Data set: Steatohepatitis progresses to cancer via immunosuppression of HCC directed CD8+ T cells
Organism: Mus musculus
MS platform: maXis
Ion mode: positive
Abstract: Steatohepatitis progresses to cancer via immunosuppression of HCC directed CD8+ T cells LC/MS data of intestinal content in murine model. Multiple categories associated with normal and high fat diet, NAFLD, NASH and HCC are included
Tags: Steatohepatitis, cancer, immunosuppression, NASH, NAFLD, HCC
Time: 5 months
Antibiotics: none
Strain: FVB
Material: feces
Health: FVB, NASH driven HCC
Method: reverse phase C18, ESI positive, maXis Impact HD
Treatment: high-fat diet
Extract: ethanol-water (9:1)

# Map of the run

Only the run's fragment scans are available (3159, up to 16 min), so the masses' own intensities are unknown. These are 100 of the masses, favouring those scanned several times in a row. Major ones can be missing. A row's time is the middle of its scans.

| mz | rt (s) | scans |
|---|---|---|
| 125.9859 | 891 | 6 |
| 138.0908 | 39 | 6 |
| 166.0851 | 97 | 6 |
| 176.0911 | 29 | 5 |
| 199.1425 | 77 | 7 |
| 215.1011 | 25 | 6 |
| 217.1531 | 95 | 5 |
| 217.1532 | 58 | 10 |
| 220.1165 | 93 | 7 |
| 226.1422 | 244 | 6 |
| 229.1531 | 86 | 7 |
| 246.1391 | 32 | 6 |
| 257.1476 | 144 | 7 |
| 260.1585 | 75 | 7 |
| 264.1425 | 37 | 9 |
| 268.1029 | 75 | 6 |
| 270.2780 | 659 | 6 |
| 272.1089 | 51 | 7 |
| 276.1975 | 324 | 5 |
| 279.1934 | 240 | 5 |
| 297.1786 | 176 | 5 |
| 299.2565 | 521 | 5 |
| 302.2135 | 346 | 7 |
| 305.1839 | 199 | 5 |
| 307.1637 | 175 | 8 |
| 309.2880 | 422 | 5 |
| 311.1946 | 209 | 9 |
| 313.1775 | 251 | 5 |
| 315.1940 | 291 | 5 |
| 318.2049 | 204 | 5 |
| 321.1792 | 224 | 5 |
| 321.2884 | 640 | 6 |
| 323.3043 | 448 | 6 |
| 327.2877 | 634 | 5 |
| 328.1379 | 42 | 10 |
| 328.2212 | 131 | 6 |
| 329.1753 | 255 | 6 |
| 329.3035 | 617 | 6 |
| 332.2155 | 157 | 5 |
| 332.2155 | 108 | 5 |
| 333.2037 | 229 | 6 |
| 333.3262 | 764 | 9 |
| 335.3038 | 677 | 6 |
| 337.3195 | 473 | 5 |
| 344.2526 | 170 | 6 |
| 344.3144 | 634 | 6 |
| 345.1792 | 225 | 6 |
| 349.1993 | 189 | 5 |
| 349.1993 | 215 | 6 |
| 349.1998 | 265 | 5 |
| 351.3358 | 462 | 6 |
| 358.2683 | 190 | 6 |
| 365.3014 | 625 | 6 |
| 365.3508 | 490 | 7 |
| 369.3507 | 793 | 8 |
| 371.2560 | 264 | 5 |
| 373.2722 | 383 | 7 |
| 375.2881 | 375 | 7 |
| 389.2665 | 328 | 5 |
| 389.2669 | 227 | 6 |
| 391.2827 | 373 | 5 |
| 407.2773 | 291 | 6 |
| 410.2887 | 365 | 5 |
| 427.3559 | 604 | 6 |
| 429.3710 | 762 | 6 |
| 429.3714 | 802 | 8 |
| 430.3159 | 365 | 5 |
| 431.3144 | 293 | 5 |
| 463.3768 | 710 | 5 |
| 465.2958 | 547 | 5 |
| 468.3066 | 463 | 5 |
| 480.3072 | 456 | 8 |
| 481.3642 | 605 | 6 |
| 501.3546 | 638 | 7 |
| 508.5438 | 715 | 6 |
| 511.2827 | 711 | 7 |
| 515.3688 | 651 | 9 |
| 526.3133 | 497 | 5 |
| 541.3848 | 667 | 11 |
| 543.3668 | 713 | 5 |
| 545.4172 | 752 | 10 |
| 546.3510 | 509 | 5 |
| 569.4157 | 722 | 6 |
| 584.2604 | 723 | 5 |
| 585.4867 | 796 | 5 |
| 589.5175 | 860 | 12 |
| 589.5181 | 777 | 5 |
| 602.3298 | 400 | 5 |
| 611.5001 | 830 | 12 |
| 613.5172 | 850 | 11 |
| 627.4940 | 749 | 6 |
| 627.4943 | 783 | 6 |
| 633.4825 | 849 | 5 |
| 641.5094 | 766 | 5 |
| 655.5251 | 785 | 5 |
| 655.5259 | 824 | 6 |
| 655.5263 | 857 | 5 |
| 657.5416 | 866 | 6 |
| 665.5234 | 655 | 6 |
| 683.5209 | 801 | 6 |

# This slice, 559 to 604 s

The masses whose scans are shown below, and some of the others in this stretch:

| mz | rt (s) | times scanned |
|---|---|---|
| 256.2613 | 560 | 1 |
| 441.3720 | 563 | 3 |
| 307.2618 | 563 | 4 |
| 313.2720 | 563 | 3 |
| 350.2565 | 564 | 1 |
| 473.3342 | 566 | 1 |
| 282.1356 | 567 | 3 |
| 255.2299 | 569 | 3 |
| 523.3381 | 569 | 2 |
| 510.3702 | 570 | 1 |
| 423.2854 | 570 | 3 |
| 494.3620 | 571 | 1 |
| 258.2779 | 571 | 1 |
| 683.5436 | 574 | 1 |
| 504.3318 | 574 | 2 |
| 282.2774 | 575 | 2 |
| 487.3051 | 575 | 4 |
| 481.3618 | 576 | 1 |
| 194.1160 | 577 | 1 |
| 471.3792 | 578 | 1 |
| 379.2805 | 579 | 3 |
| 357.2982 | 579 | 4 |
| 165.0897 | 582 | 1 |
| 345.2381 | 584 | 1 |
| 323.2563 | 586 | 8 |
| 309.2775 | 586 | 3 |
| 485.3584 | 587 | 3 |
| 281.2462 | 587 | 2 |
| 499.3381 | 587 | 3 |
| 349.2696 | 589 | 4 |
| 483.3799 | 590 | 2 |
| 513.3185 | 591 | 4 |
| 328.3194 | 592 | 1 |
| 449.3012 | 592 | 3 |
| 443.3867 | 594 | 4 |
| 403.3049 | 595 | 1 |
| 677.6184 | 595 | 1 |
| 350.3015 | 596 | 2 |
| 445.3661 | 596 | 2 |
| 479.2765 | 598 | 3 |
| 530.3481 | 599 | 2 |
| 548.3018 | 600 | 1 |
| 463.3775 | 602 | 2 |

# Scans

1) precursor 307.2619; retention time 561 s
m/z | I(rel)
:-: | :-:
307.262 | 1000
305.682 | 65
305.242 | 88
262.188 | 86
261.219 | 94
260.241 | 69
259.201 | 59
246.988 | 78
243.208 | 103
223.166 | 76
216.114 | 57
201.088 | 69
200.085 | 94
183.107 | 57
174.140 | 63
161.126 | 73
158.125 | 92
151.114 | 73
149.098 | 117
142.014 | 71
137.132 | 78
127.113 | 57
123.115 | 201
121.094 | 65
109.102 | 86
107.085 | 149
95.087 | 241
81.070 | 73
Ion formula C20H35O2+; adduct and structure open.

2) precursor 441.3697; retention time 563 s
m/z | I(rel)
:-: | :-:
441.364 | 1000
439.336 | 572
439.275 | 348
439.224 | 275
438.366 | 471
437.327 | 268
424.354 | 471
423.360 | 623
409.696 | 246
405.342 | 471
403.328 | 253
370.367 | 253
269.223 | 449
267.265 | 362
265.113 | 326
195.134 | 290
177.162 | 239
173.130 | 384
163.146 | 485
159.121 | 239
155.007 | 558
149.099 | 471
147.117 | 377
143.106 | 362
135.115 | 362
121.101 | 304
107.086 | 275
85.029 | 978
Neutral losses: H2O to 423.360. Low-mass fragments fit 147.117 C11H15+, 121.101 C9H13+, 85.029 C4H5O2+.

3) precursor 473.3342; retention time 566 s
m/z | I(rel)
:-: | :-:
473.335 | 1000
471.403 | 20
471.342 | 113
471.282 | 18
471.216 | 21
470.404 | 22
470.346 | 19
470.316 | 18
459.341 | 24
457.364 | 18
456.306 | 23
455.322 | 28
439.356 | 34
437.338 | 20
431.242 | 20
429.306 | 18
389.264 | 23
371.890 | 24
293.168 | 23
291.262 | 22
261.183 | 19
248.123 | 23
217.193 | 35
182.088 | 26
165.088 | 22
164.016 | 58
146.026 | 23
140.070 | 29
Neutral losses: NH3 to 456.306, H2O to 455.322.

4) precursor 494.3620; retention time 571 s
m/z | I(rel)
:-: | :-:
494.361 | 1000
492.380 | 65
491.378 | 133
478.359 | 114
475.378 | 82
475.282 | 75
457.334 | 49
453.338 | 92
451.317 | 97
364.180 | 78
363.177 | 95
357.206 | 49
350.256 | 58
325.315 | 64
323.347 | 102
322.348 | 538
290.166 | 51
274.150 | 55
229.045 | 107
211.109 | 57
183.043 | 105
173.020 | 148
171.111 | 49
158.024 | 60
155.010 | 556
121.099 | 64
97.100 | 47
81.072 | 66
Tentatively the lipid LPE O-20:1 (C25H52NO6P, [M+H]+). A better scan would help confirm this.
Peaks:
- m/z 97.100 C7H13+
- m/z 155.010 C3H8O5P+
- m/z 173.020 C3H10O6P+
- m/z 211.109 C8H20O4P+
- m/z 322.348 C22H44N+ loss of C3H9O6P
- m/z 451.317 C23H48O6P+ loss of C2H5N
- m/z 494.361 C25H53NO6P+ (precursor)

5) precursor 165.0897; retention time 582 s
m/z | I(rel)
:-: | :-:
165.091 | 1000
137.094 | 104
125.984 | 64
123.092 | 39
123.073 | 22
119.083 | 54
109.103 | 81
Tentative composition C10H13O2+. Possibly formed in the source.

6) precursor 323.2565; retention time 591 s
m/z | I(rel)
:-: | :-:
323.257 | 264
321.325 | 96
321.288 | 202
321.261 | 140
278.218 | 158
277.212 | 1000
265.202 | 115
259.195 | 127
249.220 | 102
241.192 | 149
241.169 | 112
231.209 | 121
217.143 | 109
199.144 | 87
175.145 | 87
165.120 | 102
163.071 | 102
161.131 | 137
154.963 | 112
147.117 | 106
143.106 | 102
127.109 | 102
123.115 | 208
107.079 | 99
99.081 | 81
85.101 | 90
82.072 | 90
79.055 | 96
Tentative composition C20H35O3+. Some main peaks are unassigned, so the spectrum may be mixed.

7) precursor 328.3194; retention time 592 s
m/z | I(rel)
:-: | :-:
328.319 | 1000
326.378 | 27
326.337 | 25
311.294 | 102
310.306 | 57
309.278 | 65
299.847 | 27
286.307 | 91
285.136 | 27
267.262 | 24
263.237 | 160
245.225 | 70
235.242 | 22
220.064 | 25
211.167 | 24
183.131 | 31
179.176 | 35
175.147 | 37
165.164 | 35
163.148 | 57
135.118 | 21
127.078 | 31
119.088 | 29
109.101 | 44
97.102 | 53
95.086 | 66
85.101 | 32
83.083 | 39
Ion formula C20H42NO2+; adduct and structure open.

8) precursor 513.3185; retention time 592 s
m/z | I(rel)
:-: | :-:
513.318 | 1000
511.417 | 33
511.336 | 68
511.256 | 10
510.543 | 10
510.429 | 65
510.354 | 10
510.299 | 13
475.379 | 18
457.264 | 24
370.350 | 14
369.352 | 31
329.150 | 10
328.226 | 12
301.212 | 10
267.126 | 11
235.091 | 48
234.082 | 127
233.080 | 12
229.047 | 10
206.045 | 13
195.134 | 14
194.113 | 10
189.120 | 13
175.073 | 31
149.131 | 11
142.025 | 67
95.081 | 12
Tentative composition C29H46NaO6+. A better scan would help confirm this.

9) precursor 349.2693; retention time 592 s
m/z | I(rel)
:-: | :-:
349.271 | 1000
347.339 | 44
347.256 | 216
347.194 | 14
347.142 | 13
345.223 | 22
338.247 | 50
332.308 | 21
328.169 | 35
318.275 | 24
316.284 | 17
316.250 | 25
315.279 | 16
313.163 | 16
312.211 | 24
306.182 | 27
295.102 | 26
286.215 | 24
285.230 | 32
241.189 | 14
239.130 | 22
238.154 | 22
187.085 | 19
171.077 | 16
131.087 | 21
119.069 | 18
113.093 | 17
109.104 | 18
Ion formula C20H38NaO3+; adduct and structure open. Another ion of the same compound would help confirm this.

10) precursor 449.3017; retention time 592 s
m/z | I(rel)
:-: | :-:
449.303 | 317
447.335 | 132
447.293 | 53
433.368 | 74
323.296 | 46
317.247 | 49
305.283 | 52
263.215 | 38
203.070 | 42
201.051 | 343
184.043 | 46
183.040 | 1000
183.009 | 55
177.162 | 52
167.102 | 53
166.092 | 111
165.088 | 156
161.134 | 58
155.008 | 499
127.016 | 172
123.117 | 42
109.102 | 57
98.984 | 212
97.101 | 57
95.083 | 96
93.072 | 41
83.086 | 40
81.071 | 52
Tentative composition C23H46O6P+.
Candidates for C23H45O6P [M+H]+, with the chance of each:
- CCCCCC=CCC=CCCCCCCCCOCC(O)COP(=O)(O)OCC (in silico) (0.10)
- CCCCCCCCC=CCCCCCCCC1OCC(COP(=O)(OC)OC)O1 (0.05)
- not listed (0.85)
Peaks:
- m/z 97.101 C7H13+
- m/z 98.984 H4O4P+
- m/z 109.102 C8H13+
- m/z 123.117 C9H15+
- m/z 127.016 C2H8O4P+
- m/z 177.162 C13H21+
- m/z 183.040 C5H12O5P+
- m/z 201.051 C5H14O6P+
- m/z 305.283 C21H37O+
- m/z 317.247 C21H33O2+
- m/z 323.296 C21H39O2+ loss of C2H7O4P
- m/z 449.303 C23H46O6P+ (precursor)

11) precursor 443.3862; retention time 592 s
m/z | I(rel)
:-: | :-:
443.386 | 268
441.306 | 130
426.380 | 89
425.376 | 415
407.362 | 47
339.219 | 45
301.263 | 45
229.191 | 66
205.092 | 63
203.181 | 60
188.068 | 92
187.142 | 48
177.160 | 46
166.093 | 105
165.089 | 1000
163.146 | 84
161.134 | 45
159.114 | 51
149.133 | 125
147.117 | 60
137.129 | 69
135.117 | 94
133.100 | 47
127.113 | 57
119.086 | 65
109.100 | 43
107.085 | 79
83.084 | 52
Ion formula C30H51O2+; adduct and structure open.
Peaks:
- m/z 83.084 C6H11+
- m/z 107.085 C8H11+
- m/z 109.100 C8H13+
- m/z 119.086 C9H11+
- m/z 127.113 C8H15O+
- m/z 133.100 C10H13+
- m/z 135.117 C10H15+
- m/z 147.117 C11H15+
- m/z 149.133 C11H17+
- m/z 163.146 C12H19+
- m/z 165.089 C10H13O2+
- m/z 425.376 C30H49O+ loss of H2O
- m/z 443.386 C30H51O2+ (precursor)

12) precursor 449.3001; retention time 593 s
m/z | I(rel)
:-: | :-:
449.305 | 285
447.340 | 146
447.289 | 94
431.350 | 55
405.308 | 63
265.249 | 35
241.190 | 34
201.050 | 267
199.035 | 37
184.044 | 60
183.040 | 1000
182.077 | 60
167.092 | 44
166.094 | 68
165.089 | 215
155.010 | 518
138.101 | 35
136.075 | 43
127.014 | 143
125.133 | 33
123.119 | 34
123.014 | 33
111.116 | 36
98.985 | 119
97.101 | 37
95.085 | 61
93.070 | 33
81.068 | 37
Tentative composition C23H46O6P+.
Candidates for C23H45O6P [M+H]+, with the chance of each:
- CCCCCC=CCC=CCCCCCCCCOCC(O)COP(=O)(O)OCC (in silico) (0.10)
- CCCCCCCCC=CCCCCCCCC1OCC(COP(=O)(OC)OC)O1 (0.05)
- not listed (0.85)
Peaks:
- m/z 95.085 C7H11+
- m/z 98.985 H4O4P+
- m/z 127.014 C2H8O4P+
- m/z 155.010 C3H8O5P+
- m/z 165.089 C10H13O2+
- m/z 183.040 C5H12O5P+
- m/z 405.308 C22H46O4P+ loss of CO2
- m/z 449.305 C23H46O6P+ (precursor)

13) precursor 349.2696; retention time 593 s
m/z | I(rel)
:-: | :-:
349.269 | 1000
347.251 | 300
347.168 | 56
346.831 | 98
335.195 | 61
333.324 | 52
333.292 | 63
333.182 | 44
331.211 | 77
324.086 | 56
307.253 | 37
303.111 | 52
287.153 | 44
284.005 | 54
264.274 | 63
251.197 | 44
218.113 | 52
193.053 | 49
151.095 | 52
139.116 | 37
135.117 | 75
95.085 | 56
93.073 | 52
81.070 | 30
Ion formula C20H38NaO3+; adduct and structure open. Another ion of the same compound would help confirm this.

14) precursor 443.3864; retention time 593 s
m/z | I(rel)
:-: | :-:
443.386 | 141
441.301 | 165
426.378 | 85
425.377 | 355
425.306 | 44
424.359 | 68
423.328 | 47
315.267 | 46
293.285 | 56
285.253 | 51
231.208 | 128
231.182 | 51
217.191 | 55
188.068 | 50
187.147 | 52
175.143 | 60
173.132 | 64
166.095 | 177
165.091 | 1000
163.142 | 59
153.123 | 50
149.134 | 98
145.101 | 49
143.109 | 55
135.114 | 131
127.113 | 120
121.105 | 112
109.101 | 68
Tentative composition C30H51O2+. A better scan would help confirm this.
Peaks:
- m/z 109.101 C8H13+
- m/z 145.101 C11H13+
- m/z 165.091 C10H13O2+
- m/z 173.132 C13H17+
- m/z 187.147 C14H19+
- m/z 231.208 C17H27+
- m/z 315.267 C22H35O+ loss of C8H16O
- m/z 425.377 C30H49O+ loss of H2O
- m/z 443.386 C30H51O2+ (precursor)

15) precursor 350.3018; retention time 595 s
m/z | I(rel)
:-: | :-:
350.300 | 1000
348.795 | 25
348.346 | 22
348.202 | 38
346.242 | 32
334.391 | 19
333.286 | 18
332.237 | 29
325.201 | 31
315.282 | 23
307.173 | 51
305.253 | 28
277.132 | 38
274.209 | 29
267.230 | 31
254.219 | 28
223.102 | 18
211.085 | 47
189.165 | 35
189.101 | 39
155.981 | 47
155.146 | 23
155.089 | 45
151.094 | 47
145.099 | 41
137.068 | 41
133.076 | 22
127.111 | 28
Ion formula C20H41NNaO2+; adduct and structure open. Another ion of the same compound would help confirm this.

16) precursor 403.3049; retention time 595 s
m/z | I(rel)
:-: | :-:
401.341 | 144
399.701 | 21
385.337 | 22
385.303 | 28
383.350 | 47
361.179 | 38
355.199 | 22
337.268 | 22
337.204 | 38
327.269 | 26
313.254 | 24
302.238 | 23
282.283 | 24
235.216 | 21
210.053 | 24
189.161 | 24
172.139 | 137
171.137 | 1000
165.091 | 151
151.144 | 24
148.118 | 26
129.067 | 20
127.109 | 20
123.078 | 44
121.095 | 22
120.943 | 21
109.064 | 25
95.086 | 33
Tentatively Triethylene glycol bis(2-ethylhexanoate), CCCCC(CC)C(=O)OCCOCCOCCOC(=O)C(CC)CCCC (C22H42O6, [M+H]+).
Candidates for C22H42O6 [M+H]+, with the chance of each:
- Triethylene glycol bis(2-ethylhexanoate), CCCCC(CC)C(=O)OCCOCCOCCOC(=O)C(CC)CCCC (0.62)
- not listed (0.38)
Peaks:
- m/z 165.091 C10H13O2+
- m/z 171.137 C10H19O2+

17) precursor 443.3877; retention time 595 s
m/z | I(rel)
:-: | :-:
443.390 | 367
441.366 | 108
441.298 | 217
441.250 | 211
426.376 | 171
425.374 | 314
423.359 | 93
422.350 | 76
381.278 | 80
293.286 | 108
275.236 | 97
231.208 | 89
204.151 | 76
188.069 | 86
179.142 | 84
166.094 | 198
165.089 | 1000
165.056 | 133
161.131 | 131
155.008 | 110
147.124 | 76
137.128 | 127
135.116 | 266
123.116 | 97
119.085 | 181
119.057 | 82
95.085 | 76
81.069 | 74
Tentative composition C30H51O2+.
Peaks:
- m/z 81.069 C6H9+
- m/z 95.085 C7H11+
- m/z 119.085 C9H11+
- m/z 123.116 C9H15+
- m/z 135.116 C10H15+
- m/z 161.131 C12H17+
- m/z 165.089 C10H13O2+
- m/z 179.142 C12H19O+
- m/z 275.236 C19H31O+ loss of C11H20O
- m/z 425.374 C30H49O+ loss of H2O
- m/z 443.390 C30H51O2+ (precursor)

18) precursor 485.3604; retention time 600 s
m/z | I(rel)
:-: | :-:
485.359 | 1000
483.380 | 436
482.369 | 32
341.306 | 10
Tentative composition C29H50NaO4+. Another ion of the same compound would help confirm this.

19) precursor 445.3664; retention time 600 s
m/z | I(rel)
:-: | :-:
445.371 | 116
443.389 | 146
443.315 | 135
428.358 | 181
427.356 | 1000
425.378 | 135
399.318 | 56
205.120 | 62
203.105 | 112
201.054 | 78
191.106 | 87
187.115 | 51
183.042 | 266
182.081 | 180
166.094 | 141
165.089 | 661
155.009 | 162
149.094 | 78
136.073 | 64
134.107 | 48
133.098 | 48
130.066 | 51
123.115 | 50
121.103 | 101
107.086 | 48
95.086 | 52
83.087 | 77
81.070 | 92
Tentative composition C29H49O3+. A better scan would help confirm this.
Peaks:
- m/z 81.070 C6H9+
- m/z 95.086 C7H11+
- m/z 107.086 C8H11+
- m/z 123.115 C9H15+
- m/z 165.089 C10H13O2+
- m/z 191.106 C12H15O2+
- m/z 203.105 C13H15O2+
- m/z 205.120 C13H17O2+
- m/z 427.356 C29H47O2+ loss of H2O

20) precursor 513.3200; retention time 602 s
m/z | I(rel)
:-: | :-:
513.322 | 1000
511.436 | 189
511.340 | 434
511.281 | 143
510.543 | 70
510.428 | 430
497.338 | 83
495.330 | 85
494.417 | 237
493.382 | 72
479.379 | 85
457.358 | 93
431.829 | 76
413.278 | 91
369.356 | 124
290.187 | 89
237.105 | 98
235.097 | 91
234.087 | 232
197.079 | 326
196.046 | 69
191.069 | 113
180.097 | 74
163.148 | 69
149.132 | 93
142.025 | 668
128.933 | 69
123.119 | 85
Low-mass fragments fit 163.148 C12H19+, 149.132 C11H17+.

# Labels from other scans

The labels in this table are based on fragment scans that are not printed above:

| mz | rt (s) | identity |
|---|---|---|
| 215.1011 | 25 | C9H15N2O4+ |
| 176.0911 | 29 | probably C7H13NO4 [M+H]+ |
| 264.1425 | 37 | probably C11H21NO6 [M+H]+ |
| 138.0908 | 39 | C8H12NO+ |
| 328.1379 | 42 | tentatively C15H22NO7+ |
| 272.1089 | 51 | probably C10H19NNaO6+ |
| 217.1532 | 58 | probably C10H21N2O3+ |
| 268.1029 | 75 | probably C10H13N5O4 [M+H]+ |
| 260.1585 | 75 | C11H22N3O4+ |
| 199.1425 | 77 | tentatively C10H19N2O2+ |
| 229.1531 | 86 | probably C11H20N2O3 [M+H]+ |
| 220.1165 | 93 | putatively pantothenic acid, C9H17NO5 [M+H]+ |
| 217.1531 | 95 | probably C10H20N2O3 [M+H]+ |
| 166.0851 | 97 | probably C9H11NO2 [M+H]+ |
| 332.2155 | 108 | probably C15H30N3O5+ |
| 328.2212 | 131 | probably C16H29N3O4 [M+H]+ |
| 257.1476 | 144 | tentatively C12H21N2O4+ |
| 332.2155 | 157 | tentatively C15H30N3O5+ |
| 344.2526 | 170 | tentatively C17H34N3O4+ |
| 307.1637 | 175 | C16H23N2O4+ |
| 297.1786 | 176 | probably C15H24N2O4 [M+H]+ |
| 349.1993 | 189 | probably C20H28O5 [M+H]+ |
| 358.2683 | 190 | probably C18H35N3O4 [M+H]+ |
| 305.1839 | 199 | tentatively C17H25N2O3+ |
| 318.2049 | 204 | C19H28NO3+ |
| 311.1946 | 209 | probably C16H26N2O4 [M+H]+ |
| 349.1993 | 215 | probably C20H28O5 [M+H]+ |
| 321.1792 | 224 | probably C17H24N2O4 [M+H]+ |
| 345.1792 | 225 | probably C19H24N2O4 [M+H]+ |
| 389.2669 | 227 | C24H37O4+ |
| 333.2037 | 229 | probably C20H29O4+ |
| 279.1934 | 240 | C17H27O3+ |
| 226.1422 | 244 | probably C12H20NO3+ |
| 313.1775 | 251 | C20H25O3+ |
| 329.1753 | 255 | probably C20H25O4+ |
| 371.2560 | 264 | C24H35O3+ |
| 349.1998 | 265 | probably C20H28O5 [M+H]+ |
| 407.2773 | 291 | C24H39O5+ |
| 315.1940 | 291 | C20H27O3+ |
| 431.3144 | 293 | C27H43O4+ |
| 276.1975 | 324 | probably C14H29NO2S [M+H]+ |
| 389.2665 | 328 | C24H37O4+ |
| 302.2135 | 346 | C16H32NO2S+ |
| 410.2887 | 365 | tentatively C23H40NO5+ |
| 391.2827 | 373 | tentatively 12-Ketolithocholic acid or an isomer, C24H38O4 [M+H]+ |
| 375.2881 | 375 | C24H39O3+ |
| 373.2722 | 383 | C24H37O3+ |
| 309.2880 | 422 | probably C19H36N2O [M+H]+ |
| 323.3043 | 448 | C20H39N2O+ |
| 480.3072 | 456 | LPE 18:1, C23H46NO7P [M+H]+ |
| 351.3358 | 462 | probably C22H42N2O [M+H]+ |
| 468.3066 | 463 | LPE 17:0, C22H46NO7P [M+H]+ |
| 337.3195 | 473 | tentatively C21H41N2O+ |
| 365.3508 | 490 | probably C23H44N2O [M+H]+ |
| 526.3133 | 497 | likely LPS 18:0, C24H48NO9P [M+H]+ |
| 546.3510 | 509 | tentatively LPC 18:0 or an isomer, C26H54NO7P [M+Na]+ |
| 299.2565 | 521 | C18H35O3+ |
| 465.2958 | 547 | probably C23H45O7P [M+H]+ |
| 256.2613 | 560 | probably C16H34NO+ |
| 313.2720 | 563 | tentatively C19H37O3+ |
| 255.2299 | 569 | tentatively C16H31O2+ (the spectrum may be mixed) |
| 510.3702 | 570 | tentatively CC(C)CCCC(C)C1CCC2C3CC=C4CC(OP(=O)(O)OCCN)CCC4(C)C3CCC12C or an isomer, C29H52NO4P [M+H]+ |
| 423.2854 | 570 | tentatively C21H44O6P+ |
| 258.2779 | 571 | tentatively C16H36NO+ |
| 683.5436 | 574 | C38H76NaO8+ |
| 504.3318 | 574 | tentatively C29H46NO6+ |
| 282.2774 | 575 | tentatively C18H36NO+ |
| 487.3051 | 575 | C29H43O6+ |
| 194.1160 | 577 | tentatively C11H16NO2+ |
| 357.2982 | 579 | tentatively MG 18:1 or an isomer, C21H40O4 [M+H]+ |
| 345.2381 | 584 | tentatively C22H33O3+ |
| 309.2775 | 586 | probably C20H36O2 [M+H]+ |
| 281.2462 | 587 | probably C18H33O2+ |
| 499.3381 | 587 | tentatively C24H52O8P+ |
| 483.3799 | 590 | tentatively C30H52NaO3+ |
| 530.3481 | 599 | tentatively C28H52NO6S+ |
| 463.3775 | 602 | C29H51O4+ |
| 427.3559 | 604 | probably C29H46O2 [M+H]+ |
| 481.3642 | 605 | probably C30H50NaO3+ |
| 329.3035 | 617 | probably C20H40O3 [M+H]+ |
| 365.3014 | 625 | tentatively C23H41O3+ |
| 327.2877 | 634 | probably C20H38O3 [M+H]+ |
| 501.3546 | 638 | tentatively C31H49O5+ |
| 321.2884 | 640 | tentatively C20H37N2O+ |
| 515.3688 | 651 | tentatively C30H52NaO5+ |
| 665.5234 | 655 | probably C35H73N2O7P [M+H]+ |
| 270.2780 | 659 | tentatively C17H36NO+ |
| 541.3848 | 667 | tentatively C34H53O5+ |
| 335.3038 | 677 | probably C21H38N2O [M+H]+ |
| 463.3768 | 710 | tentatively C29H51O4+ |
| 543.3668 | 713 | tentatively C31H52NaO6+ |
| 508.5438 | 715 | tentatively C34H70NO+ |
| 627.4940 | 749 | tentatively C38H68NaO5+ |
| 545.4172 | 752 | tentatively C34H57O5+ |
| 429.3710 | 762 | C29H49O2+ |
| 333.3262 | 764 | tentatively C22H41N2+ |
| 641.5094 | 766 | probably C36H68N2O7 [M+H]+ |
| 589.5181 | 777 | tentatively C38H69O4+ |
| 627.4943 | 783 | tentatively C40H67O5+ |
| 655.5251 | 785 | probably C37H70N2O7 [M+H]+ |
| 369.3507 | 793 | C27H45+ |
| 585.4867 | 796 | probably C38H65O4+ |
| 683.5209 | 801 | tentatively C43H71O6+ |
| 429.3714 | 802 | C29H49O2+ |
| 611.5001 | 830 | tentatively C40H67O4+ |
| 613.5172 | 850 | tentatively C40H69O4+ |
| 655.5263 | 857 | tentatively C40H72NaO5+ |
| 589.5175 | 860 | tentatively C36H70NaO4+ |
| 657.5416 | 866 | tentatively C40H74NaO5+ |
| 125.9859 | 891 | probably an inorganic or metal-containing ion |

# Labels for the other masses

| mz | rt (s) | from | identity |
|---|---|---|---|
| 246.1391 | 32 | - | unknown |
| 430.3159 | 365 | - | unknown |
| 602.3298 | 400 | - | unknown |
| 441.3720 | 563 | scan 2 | unknown |
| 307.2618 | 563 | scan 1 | probably C20H35O2+ |
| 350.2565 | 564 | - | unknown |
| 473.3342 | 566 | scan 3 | unknown |
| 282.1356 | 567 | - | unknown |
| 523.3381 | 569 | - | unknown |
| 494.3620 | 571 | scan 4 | tentatively LPE O-20:1, C25H52NO6P [M+H]+ |
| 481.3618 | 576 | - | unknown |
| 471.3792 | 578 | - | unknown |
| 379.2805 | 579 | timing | probably [M+Na]+ of the molecule that gives 357.2982 (tentatively MG 18:1 or an isomer) |
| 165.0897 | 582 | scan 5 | tentatively C10H13O2+ |
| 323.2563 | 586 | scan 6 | tentatively C20H35O3+ (the spectrum may be mixed) |
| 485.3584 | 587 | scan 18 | tentatively C29H50NaO4+ |
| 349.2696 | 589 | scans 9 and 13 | probably C20H38NaO3+ |
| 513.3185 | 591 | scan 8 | tentatively C29H46NaO6+ |
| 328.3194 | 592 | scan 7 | probably C20H42NO2+ |
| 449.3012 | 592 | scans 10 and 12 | tentatively C23H46O6P+ |
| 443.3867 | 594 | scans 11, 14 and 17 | C30H51O2+ |
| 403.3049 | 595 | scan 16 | tentatively Triethylene glycol bis(2-ethylhexanoate), C22H42O6 [M+H]+, usually a lab contaminant |
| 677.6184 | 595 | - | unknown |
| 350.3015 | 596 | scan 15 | probably C20H41NNaO2+ |
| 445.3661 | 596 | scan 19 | tentatively C29H49O3+ |
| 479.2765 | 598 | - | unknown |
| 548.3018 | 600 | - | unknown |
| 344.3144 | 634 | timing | probably [M+NH4]+ of the molecule that gives 327.2877 (C20H38O3) |
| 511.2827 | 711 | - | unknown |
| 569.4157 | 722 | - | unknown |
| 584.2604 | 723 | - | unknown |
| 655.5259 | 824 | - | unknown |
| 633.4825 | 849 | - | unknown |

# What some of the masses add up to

- At 579 s, 2 masses probably come from one molecule, tentatively MG 18:1 or an isomer (C21H40O4): 357.2982 [M+H]+ and 379.2805 [M+Na]+.
- At 634 s, 2 masses probably come from one molecule, C20H38O3: 327.2877 [M+H]+ and 344.3144 [M+NH4]+.